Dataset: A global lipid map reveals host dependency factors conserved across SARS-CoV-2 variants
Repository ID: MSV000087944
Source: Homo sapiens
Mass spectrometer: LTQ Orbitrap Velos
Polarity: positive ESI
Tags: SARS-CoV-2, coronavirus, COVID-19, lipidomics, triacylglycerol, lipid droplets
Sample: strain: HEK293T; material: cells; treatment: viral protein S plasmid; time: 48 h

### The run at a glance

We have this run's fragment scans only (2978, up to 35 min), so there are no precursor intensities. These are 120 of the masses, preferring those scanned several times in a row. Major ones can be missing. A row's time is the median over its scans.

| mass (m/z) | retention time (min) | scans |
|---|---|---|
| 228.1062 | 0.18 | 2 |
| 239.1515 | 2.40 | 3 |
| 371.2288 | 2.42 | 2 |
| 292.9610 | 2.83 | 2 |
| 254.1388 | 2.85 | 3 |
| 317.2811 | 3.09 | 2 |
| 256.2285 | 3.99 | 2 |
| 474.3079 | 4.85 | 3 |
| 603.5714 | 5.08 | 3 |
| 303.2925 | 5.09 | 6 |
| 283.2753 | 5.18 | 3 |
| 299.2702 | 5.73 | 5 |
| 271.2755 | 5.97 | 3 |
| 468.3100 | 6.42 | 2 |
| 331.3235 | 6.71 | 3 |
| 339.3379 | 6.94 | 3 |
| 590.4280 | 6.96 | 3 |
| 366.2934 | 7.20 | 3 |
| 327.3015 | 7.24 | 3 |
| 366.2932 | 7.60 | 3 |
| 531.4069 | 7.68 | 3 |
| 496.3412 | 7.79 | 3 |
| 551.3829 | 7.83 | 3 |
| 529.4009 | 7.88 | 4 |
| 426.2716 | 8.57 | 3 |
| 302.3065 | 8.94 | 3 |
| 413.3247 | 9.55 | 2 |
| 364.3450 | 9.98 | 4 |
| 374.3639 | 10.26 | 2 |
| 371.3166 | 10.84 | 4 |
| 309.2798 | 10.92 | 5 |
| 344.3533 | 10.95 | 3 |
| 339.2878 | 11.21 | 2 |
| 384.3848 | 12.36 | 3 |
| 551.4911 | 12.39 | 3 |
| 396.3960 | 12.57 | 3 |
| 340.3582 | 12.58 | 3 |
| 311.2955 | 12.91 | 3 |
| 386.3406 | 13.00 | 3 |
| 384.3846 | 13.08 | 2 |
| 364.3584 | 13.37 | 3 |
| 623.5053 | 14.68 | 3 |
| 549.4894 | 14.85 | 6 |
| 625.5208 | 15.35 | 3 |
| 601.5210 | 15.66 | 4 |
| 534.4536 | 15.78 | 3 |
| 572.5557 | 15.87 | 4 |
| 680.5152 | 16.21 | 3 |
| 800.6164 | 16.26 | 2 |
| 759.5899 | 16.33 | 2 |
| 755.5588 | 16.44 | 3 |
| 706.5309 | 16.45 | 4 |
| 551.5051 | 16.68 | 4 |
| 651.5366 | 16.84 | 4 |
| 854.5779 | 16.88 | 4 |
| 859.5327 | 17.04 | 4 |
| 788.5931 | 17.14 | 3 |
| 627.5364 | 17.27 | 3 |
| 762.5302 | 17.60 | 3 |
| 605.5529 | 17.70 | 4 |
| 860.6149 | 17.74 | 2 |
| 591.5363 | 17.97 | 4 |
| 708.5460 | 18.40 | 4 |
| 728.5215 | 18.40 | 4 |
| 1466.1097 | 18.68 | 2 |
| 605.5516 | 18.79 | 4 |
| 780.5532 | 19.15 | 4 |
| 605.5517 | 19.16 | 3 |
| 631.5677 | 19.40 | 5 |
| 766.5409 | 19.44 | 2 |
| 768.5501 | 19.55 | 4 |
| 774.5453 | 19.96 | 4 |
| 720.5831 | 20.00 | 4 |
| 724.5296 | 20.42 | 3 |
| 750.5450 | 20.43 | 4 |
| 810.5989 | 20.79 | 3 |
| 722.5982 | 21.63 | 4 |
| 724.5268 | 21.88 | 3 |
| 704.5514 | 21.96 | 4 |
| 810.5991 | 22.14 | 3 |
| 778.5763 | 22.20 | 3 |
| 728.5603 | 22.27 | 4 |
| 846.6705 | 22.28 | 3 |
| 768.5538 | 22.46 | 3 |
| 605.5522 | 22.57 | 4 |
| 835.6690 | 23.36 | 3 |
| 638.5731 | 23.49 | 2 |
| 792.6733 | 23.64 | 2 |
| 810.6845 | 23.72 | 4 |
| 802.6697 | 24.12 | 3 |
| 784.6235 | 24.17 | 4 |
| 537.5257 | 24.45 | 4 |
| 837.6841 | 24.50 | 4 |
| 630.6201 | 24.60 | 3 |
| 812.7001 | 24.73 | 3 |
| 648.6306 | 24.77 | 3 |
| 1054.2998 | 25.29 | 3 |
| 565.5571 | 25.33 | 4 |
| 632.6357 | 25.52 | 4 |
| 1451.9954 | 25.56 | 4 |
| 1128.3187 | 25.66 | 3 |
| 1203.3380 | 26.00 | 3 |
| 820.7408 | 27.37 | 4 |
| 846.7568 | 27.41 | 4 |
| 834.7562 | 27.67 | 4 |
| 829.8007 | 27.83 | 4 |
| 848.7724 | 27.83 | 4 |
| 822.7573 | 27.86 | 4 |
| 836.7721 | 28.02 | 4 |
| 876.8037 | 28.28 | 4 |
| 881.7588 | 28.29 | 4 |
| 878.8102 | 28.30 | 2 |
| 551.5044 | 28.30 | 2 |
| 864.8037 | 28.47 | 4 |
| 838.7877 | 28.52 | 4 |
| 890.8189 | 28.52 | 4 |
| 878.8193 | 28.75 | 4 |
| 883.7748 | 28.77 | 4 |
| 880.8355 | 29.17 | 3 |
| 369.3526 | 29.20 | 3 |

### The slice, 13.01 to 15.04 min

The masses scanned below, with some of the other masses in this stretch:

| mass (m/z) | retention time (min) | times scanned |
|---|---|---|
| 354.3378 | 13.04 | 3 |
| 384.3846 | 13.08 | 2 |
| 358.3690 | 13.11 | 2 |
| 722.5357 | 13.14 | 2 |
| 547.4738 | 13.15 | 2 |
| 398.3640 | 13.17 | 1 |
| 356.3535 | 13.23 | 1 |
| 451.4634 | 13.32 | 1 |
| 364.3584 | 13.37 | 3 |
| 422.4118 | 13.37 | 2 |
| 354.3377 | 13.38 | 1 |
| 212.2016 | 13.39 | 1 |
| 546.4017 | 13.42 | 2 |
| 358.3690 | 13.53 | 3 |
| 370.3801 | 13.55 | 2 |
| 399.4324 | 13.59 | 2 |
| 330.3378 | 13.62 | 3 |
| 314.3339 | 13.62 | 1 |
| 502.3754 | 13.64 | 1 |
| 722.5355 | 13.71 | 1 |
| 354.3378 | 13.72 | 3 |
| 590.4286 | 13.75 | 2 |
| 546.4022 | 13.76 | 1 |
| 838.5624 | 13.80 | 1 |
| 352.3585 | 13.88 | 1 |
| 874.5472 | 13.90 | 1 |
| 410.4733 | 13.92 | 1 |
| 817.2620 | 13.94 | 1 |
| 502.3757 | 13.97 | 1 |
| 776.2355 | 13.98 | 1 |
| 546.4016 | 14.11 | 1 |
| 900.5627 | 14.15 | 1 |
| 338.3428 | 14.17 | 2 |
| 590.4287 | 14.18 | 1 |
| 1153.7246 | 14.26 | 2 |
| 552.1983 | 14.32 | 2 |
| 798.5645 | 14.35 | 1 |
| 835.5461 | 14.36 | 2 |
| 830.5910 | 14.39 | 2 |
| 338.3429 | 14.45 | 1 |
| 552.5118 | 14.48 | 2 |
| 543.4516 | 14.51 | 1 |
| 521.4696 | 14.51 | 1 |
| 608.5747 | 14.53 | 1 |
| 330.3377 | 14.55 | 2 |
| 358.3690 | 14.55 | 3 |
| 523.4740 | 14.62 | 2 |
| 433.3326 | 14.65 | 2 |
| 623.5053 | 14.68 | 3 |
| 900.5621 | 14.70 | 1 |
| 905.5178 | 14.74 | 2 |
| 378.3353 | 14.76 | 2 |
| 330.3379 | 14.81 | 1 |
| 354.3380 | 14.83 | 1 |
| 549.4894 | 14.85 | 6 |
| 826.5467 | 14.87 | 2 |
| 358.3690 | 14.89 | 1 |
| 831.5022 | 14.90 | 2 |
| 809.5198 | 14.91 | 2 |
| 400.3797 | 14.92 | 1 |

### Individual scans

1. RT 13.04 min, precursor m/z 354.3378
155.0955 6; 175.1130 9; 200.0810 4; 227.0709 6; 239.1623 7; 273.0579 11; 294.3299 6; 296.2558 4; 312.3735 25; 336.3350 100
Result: Tentative composition C22H44NO2+. Some main peaks are unassigned, so the spectrum may be mixed.

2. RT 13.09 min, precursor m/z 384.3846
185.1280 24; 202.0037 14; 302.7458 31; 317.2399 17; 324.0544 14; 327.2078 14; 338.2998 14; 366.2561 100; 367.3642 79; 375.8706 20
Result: Tentative composition C24H50NO2+. Some main peaks are unassigned, so the spectrum may be mixed.

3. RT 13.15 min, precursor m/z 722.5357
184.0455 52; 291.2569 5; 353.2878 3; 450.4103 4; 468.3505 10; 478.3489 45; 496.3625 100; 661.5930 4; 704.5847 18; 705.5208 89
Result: Tentative composition C38H77NO9P+. This scan alone may not settle the call.

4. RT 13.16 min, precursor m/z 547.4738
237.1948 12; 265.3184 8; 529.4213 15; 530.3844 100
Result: Composition C35H63O4+; not identified further. This scan alone may not settle the call. Some main peaks are unassigned, so the spectrum may be mixed.

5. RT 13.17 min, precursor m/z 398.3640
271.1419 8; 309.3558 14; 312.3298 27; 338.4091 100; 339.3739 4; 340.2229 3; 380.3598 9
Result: Tentative composition C24H48NO3+. This scan alone may not settle the call. Some main peaks are unassigned, so the spectrum may be mixed.

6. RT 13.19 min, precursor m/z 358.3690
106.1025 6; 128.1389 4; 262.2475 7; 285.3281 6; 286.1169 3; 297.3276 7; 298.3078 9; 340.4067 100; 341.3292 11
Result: Tentative composition C22H48NO2+. Some main peaks are unassigned, so the spectrum may be mixed.

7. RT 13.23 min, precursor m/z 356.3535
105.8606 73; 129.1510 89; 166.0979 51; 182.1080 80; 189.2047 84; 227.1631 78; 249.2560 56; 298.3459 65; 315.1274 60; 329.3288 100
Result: Composition C22H46NO2+; not identified further. Some main peaks are unassigned, so the spectrum may be mixed.

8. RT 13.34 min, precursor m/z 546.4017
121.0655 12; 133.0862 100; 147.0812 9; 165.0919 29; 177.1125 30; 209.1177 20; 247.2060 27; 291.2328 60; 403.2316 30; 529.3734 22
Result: Tentatively CCCCCCCCCc1ccc(OCCOCCOCCOCCOCCOCCOCCO)cc1 or a related isomer (C29H52O8, [M+NH4]+). Estimated probability 0.51.
Chance of each structure for C29H52O8 [M+NH4]+: CCCCCCCCCc1ccc(OCCOCCOCCOCCOCCOCCOCCO)cc1, p=0.21 | CCCCCCC(C)(C)c1ccc(OCCOCCOCCOCCOCCOCCOCCO)cc1, p=0.17 | other, p=0.62
Peak formulas, by exact mass: 121.0655 = C8H9O+ | 147.0812 = C10H11O+ | 165.0919 = C10H13O2+ | 209.1177 = C12H17O3+ | 247.2060 = C17H27O+ | 291.2328 = C19H31O2+ | 529.3734 = C29H53O8+

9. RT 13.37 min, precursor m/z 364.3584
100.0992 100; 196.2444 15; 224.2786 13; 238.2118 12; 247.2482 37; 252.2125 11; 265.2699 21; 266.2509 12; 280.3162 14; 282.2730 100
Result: Tentative composition C24H46NO+. This scan alone may not settle the call. Some main peaks are unassigned, so the spectrum may be mixed.

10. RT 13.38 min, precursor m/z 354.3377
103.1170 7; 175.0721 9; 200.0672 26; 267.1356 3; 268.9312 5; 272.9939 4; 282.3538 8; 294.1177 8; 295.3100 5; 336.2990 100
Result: Tentative composition C22H44NO2+. This scan alone may not settle the call.

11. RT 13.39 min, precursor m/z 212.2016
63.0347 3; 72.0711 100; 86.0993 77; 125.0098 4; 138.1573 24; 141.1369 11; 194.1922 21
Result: Tentative composition C13H26NO+. Some main peaks are unassigned, so the spectrum may be mixed.

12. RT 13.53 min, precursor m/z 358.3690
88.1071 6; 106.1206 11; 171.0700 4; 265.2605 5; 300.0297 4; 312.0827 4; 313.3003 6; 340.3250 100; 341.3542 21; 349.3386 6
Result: Tentative composition C22H48NO2+.

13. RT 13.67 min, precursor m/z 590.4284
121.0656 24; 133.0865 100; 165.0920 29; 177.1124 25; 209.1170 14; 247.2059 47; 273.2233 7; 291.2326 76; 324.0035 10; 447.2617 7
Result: Tentatively CCCCCCCCCc1ccc(OCCOCCOCCOCCOCCOCCOCCOCCO)cc1 or a related isomer (C31H56O9, [M+NH4]+). Estimated probability 0.52.
Chance of each structure for C31H56O9 [M+NH4]+: CCCCCCCCCc1ccc(OCCOCCOCCOCCOCCOCCOCCOCCO)cc1, p=0.33 | CCC(C)CCC(CC)c1ccc(OCCOCCOCCOCCOCCOCCOCCOCCO)cc1, p=0.04 | CCCCCCC(C)(C)c1ccc(OCCOCCOCCOCCOCCOCCOCCOCCO)cc1, p=0.04 | CCCCC(CCCC)c1ccc(OCCOCCOCCOCCOCCOCCOCCOCCO)cc1, p=0.03 | other, p=0.56
Peak formulas, by exact mass: 121.0656 = C8H9O+ | 165.0920 = C10H13O2+ | 209.1170 = C12H17O3+ | 247.2059 = C17H27O+ | 291.2326 = C19H31O2+ | 447.2617 = C22H39O9+

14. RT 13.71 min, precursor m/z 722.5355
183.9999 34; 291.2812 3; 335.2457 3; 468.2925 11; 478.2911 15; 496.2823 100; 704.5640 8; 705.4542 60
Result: Tentative composition C38H77NO9P+. Estimated probability 0.82. Likely class: Glycerophospholipids. This scan alone may not settle the call.
Peak formulas, by exact mass: 183.9999 = C7H4O6+•

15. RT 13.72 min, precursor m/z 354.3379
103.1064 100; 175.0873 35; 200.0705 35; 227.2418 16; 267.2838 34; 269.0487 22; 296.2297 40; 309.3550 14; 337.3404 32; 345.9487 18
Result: Tentative composition C22H44NO2+. This scan alone may not settle the call. Some main peaks are unassigned, so the spectrum may be mixed.

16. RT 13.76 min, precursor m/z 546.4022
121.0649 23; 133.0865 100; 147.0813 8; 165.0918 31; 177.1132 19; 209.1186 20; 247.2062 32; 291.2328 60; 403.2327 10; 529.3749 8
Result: Tentatively CCCCCCCCCc1ccc(OCCOCCOCCOCCOCCOCCOCCO)cc1 or a related isomer (C29H52O8, [M+NH4]+). Estimated probability 0.51.
Chance of each structure for C29H52O8 [M+NH4]+: CCCCCCCCCc1ccc(OCCOCCOCCOCCOCCOCCOCCO)cc1, p=0.21 | CCCCCCC(C)(C)c1ccc(OCCOCCOCCOCCOCCOCCOCCO)cc1, p=0.17 | other, p=0.62
Peak formulas, by exact mass: 121.0649 = C8H9O+ | 147.0813 = C10H11O+ | 165.0918 = C10H13O2+ | 209.1186 = C12H17O3+ | 247.2062 = C17H27O+ | 291.2328 = C19H31O2+ | 403.2327 = C20H35O8+ | 529.3749 = C29H53O8+

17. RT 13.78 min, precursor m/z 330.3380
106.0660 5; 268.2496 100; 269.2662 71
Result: Tentative composition C20H44NO2+. This scan alone may not settle the call. Some main peaks are unassigned, so the spectrum may be mixed.

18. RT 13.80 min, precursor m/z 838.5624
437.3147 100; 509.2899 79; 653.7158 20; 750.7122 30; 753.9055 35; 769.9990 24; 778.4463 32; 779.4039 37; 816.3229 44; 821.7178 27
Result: Tentative composition C46H81NO10P+. Some main peaks are unassigned, so the spectrum may be mixed.

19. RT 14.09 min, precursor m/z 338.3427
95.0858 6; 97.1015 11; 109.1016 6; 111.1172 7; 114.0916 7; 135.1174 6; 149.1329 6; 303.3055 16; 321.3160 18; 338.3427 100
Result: [M+H]+ of FA 22:1 amide, C22H43NO; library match, given at the level the spectrum supports.
Peak formulas, by exact mass: 95.0858 = C7H11+ | 97.1015 = C7H13+ | 109.1016 = C8H13+ | 111.1172 = C8H15+ | 114.0916 = C6H12NO+ | 135.1174 = C10H15+ | 149.1329 = C11H17+ | 303.3055 = C22H39+ | 321.3160 = C22H41O+ | 338.3427 = C22H44NO+ precursor

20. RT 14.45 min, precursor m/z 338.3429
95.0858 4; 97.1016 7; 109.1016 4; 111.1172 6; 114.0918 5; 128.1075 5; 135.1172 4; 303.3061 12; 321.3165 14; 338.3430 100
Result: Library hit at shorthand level: FA 22:1 amide | C22H43NO | [M+H]+.
Peak formulas, by exact mass: 97.1016 = C7H13+ | 109.1016 = C8H13+ | 111.1172 = C8H15+ | 114.0918 = C6H12NO+ | 128.1075 = C7H14NO+ | 135.1172 = C10H15+ | 303.3061 = C22H39+ | 321.3165 = C22H41O+ | 338.3430 = C22H44NO+ precursor

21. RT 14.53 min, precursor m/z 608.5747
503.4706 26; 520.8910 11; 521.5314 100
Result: Reads as inorganic or metal-containing ion. Estimated probability 0.65.

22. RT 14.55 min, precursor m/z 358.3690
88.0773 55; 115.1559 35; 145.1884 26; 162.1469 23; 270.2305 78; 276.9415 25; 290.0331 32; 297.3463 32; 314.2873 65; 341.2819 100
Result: Tentative composition C22H48NO2+.

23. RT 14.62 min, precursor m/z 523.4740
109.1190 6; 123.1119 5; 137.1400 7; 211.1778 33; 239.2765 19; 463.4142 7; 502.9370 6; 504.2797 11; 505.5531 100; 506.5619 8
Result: Composition C33H63O4+; not identified further. This scan alone may not settle the call. Some main peaks are unassigned, so the spectrum may be mixed.

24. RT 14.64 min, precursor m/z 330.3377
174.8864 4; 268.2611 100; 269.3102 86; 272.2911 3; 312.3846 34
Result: Tentative composition C20H44NO2+. This scan alone may not settle the call.

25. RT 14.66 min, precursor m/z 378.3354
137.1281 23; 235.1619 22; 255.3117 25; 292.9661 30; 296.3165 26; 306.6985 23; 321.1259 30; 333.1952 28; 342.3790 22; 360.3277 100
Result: Composition C22H45NNaO2+; not identified further. Another ion of the same compound would help confirm this. Some main peaks are unassigned, so the spectrum may be mixed.

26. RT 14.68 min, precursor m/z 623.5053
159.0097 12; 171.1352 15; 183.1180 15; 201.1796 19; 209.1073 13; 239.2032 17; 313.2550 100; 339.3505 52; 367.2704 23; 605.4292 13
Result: Composition C41H67O4+; not identified further. This scan alone may not settle the call. Some main peaks are unassigned, so the spectrum may be mixed.

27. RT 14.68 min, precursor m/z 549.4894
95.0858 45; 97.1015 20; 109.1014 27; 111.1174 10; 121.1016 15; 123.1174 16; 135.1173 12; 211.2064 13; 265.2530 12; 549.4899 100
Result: C35H65O4+; most likely C35H66O5 as [M+H-H2O]+. No structure assigned. Estimated probability 0.90. Likely class: Glycerolipids.
Peak formulas, by exact mass: 95.0858 = C7H11+ | 97.1015 = C7H13+ | 109.1014 = C8H13+ | 111.1174 = C8H15+ | 121.1016 = C9H13+ | 123.1174 = C9H15+ | 135.1173 = C10H15+ | 211.2064 = C14H27O+ | 265.2530 = C18H33O+ | 549.4899 = C35H65O4+ precursor

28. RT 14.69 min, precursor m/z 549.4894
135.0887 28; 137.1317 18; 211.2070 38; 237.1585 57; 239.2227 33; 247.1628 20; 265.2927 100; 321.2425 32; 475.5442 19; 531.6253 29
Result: Composition C35H65O4+; not identified further. This scan alone may not settle the call. Some main peaks are unassigned, so the spectrum may be mixed.

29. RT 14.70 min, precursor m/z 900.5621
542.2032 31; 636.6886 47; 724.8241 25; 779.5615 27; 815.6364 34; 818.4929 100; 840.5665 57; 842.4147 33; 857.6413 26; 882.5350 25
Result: Tentative composition C47H83NO13P+.

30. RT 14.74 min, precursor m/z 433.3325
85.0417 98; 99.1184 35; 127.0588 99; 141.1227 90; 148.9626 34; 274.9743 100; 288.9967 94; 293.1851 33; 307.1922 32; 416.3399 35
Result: Tentative composition C27H45O4+. Some main peaks are unassigned, so the spectrum may be mixed.

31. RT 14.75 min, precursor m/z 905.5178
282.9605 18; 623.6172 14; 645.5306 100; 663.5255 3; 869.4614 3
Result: Tentative composition C47H79NaO13P+. Estimated probability 0.51.
Peak formulas, by exact mass: 645.5306 = C37H73O8+

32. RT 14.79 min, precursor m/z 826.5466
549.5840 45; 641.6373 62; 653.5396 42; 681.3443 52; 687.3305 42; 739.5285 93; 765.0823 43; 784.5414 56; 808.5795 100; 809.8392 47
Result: Tentative composition C41H81NO13P+. Another ion of the same compound would help confirm this.

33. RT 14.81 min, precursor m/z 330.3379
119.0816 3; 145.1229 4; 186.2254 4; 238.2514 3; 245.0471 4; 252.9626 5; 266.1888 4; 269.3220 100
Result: Composition C20H44NO2+; not identified further. Estimated probability 0.94.
Chance of each structure for C20H40O2 [M+NH4]+: eicosanoate, CCCCCCCCCCCCCCCCCCCC(=O)O, p=0.18 | ethyl stearate, CCCCCCCCCCCCCCCCCC(=O)OCC, p=0.06 | Octadecyl acetate, CCCCCCCCCCCCCCCCCCOC(C)=O, p=0.04 | Decyl decanoate, CCCCCCCCCCOC(=O)CCCCCCCCC, p=0.03 | 10-methylundecyl octanoate, CCCCCCCC(=O)OCCCCCCCCCC(C)C, p=0.03 | other, p=0.66
Peak formulas, by exact mass: 269.3220 = C19H41+

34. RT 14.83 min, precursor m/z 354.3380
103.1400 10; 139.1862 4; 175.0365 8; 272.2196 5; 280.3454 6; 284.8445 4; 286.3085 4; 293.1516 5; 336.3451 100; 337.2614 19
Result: Tentative composition C22H44NO2+. Some main peaks are unassigned, so the spectrum may be mixed.

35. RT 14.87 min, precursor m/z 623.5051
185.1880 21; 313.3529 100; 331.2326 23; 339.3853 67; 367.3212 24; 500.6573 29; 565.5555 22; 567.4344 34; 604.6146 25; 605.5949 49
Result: Composition C41H67O4+; not identified further. This scan alone may not settle the call. Some main peaks are unassigned, so the spectrum may be mixed.

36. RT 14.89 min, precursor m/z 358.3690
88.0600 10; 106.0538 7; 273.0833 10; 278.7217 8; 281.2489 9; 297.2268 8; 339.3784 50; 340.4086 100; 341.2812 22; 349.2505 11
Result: Tentative composition C22H48NO2+. Some main peaks are unassigned, so the spectrum may be mixed.

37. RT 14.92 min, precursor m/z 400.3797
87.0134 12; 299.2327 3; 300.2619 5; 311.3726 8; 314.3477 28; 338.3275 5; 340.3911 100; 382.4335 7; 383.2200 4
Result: Composition C24H50NO3+; not identified further.

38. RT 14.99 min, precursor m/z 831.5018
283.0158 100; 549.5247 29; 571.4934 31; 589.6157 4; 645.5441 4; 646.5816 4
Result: Tentative composition C41H77NaO13P+. This scan alone may not settle the call.

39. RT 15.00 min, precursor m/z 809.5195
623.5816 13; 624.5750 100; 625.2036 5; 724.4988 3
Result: Tentative composition C41H78O13P+. Another ion of the same compound would help confirm this.

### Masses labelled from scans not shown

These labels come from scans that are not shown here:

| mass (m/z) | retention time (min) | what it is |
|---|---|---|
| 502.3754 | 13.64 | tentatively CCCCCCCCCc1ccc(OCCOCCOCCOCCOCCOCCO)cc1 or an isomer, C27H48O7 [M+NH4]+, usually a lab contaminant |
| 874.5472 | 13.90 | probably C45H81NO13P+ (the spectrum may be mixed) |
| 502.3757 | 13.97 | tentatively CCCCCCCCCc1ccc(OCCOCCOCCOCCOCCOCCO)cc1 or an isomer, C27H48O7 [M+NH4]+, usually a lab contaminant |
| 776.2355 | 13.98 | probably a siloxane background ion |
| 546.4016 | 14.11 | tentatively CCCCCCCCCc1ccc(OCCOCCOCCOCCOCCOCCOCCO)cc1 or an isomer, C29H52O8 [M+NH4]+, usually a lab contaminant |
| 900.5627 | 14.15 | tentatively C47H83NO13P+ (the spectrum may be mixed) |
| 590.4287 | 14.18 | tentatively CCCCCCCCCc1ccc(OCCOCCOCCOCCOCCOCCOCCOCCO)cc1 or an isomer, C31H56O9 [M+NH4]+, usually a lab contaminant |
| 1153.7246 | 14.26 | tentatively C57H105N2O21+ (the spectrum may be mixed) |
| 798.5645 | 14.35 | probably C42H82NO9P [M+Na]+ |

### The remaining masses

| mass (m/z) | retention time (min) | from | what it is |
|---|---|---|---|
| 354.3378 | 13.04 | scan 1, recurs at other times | tentatively C22H44NO2+ (the spectrum may be mixed) (perhaps background, or a peak's tail) |
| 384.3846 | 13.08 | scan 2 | tentatively C24H50NO2+ (the spectrum may be mixed) |
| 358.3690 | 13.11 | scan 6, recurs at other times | tentatively C22H48NO2+ (the spectrum may be mixed) (perhaps background, or a peak's tail) |
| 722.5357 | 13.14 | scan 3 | tentatively C38H77NO9P+ |
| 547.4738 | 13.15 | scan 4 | probably C35H63O4+ (the spectrum may be mixed) |
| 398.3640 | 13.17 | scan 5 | tentatively C24H48NO3+ (the spectrum may be mixed) |
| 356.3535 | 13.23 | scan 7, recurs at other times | probably C22H46NO2+ (the spectrum may be mixed) (perhaps background, or a peak's tail) |
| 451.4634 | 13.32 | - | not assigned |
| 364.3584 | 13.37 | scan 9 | tentatively C24H46NO+ (the spectrum may be mixed) |
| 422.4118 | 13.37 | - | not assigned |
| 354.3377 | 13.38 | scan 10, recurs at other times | tentatively C22H44NO2+ (perhaps background, or a peak's tail) |
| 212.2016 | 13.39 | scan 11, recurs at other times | tentatively C13H26NO+ (the spectrum may be mixed) (perhaps background, or a peak's tail) |
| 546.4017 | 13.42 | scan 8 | tentatively CCCCCCCCCc1ccc(OCCOCCOCCOCCOCCOCCOCCO)cc1 or an isomer, C29H52O8 [M+NH4]+, usually a lab contaminant |
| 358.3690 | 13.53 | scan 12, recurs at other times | tentatively C22H48NO2+ (perhaps background, or a peak's tail) |
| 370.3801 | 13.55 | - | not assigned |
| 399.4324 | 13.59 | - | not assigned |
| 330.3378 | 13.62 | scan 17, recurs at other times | tentatively C20H44NO2+ (the spectrum may be mixed) (perhaps background, or a peak's tail) |
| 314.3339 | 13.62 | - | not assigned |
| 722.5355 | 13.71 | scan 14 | tentatively C38H77NO9P+ |
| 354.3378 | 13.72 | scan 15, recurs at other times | tentatively C22H44NO2+ (the spectrum may be mixed) (perhaps background, or a peak's tail) |
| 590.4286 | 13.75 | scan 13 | tentatively CCCCCCCCCc1ccc(OCCOCCOCCOCCOCCOCCOCCOCCO)cc1 or an isomer, C31H56O9 [M+NH4]+, usually a lab contaminant |
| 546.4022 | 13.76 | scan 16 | tentatively CCCCCCCCCc1ccc(OCCOCCOCCOCCOCCOCCOCCO)cc1 or an isomer, C29H52O8 [M+NH4]+, usually a lab contaminant |
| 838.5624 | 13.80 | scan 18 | tentatively C46H81NO10P+ (the spectrum may be mixed) |
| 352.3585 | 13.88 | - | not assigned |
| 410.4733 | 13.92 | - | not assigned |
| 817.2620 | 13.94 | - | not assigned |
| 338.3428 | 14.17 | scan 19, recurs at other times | putatively FA 22:1 amide, C22H43NO [M+H]+, usually a lab contaminant (perhaps background, or a peak's tail) |
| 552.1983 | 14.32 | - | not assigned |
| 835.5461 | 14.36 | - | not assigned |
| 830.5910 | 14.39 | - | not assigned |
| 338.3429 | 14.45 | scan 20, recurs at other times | putatively FA 22:1 amide, C22H43NO [M+H]+, usually a lab contaminant (perhaps background, or a peak's tail) |
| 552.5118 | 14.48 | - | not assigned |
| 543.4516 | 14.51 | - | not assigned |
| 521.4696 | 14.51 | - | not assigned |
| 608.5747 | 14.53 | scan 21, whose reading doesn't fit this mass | not assigned |
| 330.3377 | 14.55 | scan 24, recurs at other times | tentatively C20H44NO2+ (perhaps background, or a peak's tail) |
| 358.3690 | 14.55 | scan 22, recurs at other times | tentatively C22H48NO2+ (perhaps background, or a peak's tail) |
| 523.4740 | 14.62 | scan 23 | probably C33H63O4+ (the spectrum may be mixed) |
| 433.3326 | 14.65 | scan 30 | tentatively C27H45O4+ (the spectrum may be mixed) |
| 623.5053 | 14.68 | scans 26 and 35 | probably C41H67O4+ (the spectrum may be mixed) |
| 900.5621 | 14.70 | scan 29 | tentatively C47H83NO13P+ |
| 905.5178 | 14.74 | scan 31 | tentatively C47H79NaO13P+ |
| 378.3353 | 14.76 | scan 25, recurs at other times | probably C22H45NNaO2+ (the spectrum may be mixed) (perhaps background, or a peak's tail) |
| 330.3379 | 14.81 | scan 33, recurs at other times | C20H44NO2+ (perhaps background, or a peak's tail) |
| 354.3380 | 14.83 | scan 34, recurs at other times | tentatively C22H44NO2+ (the spectrum may be mixed) (perhaps background, or a peak's tail) |
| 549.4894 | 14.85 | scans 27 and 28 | probably C35H66O5 [M+H-H2O]+ |
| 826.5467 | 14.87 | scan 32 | tentatively C41H81NO13P+ |
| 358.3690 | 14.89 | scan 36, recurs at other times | tentatively C22H48NO2+ (the spectrum may be mixed) (perhaps background, or a peak's tail) |
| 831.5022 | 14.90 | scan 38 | tentatively C41H77NaO13P+ |
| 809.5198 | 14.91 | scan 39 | tentatively C41H78O13P+ |
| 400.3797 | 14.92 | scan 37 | probably C24H50NO3+ |